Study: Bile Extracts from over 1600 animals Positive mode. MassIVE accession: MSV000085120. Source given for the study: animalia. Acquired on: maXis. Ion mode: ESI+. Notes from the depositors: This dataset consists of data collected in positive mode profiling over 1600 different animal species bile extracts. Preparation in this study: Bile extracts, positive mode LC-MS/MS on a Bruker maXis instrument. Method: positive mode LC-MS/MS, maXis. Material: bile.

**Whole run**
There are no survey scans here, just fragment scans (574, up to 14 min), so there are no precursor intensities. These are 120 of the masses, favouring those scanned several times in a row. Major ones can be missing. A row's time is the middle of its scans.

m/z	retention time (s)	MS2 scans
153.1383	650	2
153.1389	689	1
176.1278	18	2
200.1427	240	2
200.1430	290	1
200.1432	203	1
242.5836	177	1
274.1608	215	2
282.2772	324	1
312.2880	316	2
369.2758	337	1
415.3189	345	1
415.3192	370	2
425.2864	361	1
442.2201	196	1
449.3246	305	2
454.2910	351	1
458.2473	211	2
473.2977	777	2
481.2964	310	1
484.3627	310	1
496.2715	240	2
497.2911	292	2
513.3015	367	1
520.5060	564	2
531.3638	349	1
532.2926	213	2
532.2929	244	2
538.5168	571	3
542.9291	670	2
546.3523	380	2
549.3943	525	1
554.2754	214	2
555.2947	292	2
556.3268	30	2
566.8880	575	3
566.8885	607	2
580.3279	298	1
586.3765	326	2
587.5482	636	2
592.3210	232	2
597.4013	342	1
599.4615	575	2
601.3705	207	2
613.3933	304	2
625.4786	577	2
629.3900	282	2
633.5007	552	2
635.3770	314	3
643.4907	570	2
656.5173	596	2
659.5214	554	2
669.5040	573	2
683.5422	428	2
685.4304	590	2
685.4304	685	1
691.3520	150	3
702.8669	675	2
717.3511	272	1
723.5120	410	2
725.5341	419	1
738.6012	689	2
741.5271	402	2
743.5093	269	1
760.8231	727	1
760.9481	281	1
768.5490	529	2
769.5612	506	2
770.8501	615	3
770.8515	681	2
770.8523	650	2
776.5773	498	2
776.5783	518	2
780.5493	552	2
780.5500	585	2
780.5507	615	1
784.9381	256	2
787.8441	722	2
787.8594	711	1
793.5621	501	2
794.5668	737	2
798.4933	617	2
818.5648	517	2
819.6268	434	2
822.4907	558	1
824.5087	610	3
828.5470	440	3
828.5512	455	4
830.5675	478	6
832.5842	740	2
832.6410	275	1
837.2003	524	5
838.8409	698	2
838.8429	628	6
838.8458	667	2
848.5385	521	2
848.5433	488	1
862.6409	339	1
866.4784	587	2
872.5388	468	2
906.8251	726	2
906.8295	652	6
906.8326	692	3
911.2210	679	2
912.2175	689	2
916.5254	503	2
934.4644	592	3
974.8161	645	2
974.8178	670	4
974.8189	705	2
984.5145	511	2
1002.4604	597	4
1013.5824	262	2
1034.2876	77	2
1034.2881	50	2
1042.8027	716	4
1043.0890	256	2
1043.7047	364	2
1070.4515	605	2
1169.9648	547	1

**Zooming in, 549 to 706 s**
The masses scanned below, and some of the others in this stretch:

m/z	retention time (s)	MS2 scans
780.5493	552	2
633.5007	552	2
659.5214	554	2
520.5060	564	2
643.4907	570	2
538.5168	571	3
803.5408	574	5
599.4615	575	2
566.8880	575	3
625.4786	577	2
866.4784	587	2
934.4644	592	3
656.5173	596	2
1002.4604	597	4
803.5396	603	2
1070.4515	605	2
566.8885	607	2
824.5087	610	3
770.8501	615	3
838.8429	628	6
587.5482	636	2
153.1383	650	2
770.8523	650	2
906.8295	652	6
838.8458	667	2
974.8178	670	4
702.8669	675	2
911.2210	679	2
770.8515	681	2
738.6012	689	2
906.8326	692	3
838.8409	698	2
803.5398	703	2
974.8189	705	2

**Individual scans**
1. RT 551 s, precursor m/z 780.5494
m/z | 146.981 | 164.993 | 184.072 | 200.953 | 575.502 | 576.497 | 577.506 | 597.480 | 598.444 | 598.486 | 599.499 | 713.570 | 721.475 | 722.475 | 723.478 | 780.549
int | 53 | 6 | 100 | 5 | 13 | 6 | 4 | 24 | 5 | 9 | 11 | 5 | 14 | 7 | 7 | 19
Best ion formula, uncertain: C42H80NNaO8P+. (p = 0.62). Class: Glycerophospholipids.
Fragment ions: 146.981 C2H5NaO4P+ | 721.475 C39H71NaO8P+ loss of C3H9N | 722.475 C38H70NNaO8P+ loss of C4H10 | 780.549 C42H80NNaO8P+ (precursor)

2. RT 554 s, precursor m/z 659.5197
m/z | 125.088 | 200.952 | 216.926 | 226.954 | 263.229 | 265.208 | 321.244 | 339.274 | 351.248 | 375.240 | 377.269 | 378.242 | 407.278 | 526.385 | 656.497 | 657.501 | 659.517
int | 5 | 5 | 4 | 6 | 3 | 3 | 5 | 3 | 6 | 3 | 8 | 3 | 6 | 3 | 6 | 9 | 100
Composition C39H72NaO6+; not identified further. This scan alone may not settle the call.

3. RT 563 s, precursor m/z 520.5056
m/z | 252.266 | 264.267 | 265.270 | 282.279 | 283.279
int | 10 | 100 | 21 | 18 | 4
Cer 18:1;O2/16:0, C34H67NO3, [M+H-H2O]+; ceramide by its class-specific fragments. Double-bond positions are not determined.
Fragment ions: 252.266 C17H34N+ | 264.267 C18H34N+ | 282.279 C18H36NO+

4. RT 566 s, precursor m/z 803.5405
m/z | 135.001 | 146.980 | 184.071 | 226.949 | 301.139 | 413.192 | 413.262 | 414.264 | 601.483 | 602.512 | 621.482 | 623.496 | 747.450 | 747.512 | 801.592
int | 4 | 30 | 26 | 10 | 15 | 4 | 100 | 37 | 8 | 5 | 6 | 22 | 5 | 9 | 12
Composition C48H76NaO8+; not identified further. (p = 0.92).
Fragment ions: 301.139 C16H22NaO4+ | 413.262 C24H38NaO4+ | 623.496 C39H68NaO4+

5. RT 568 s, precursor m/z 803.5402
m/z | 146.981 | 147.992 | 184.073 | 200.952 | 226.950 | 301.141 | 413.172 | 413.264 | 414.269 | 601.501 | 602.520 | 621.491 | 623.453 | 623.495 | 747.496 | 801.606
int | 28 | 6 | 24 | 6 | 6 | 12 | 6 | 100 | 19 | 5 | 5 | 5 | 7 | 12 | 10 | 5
Best ion formula, uncertain: C48H76NaO8+. (p = 0.89).
Fragment ions: 621.491 C41H65O4+ | 623.495 C39H68NaO4+

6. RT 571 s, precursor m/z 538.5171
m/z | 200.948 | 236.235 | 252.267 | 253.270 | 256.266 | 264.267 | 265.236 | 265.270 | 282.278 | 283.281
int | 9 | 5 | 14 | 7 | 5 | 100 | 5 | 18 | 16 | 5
Cer 18:1;O2/16:0, C34H67NO3, [M+H]+; ceramide by its class-specific fragments.
Fragment ions: 236.235 C16H30N+ | 252.267 C17H34N+ | 264.267 C18H34N+ | 282.278 C18H36NO+

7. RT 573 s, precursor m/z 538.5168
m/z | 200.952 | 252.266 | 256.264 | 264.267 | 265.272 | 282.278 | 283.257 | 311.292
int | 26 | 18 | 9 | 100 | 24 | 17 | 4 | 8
[M+H]+ of Cer 18:1;O2/16:0, C34H67NO3 (rule-based lipid annotation).
Fragment ions: 252.266 C17H34N+ | 256.264 C16H34NO+ | 264.267 C18H34N+ | 282.278 C18H36NO+ | 311.292 C20H39O2+

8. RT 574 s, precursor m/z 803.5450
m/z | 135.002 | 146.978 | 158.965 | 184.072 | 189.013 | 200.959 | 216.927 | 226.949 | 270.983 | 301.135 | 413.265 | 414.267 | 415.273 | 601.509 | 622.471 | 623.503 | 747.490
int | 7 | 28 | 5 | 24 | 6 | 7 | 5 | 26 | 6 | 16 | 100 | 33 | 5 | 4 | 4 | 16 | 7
Best ion formula, uncertain: C48H76NaO8+. (p = 0.66)

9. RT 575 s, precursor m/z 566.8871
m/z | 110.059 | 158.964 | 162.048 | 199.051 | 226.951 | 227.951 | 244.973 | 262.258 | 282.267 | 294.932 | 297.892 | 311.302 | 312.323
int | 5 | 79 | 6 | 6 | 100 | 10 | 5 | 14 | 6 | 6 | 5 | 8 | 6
Likely salt cluster ion. (p = 0.86)

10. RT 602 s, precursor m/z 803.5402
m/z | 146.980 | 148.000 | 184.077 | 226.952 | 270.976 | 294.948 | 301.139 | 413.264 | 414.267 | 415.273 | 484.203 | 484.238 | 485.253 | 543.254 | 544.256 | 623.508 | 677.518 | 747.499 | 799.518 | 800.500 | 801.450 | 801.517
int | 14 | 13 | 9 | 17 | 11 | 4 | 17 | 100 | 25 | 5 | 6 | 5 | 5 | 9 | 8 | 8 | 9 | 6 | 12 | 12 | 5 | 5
Composition C48H76NaO8+; not identified further. (p = 0.93).
Fragment ions: 301.139 C16H22NaO4+ | 677.518 C44H69O5+

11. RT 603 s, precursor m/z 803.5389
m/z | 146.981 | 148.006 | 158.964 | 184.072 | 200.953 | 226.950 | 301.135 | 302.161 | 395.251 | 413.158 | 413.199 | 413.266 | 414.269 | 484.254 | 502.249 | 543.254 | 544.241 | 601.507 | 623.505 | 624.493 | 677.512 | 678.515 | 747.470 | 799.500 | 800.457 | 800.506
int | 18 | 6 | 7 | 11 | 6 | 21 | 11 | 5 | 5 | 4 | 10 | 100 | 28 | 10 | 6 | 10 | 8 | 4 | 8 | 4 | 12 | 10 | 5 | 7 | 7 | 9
Composition C48H76NaO8+; not identified further. This scan alone may not settle the call. (p = 0.91).
Fragment ions: 601.507 C35H69O7+ | 623.505 C41H67O4+

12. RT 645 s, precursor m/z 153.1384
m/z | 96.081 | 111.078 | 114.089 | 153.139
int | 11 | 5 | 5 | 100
Composition C9H17N2+; not identified further. (p = 1.00).
Fragment ions: 96.081 C6H10N+ loss of C3H7N | 153.139 C9H17N2+ (precursor)

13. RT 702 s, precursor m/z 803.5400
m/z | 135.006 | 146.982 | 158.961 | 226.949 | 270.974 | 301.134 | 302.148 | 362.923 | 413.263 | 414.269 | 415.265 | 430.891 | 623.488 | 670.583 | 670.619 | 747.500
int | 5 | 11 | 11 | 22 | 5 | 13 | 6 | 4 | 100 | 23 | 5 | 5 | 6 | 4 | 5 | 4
Composition C48H76NaO8+; not identified further. (p = 0.97). Class: Steroids and steroid derivatives.
Fragment ions: 135.006 C5H4NaO3+ | 413.263 C24H38NaO4+

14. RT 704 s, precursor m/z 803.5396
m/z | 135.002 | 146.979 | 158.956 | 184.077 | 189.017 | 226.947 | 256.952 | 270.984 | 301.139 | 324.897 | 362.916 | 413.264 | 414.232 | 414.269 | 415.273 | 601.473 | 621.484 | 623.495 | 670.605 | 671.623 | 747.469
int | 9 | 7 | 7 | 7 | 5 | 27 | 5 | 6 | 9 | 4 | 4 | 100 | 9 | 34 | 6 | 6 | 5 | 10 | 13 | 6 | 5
Composition C48H76NaO8+; not identified further. (p = 0.93).
Fragment ions: 301.139 C16H22NaO4+ | 413.264 C24H38NaO4+ | 601.473 C45H61+ | 623.495 C39H68NaO4+

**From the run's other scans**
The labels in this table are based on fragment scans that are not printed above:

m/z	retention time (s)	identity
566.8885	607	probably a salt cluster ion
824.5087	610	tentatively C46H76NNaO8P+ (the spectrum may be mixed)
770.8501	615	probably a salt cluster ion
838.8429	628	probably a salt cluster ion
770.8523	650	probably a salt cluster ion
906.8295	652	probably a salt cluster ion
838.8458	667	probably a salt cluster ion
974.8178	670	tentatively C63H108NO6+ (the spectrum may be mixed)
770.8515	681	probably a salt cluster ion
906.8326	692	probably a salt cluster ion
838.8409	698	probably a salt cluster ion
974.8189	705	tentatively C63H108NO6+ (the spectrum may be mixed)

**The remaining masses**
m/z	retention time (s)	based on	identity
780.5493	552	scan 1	tentatively C42H80NNaO8P+
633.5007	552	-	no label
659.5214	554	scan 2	probably C39H72NaO6+
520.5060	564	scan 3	Cer 18:1;O2/16:0, C34H67NO3 [M+H-H2O]+
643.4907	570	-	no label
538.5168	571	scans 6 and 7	Cer 18:1;O2/16:0, C34H67NO3 [M+H]+
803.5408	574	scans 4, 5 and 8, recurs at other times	C48H76NaO8+ (perhaps background, or a peak's tail)
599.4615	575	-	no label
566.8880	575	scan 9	probably a salt cluster ion
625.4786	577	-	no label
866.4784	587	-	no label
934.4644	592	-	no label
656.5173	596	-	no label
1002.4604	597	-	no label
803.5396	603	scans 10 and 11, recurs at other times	C48H76NaO8+ (perhaps background, or a peak's tail)
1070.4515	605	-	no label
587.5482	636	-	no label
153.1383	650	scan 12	C9H17N2+
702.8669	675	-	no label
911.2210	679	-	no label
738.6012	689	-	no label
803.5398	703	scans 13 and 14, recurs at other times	C48H76NaO8+ (perhaps background, or a peak's tail)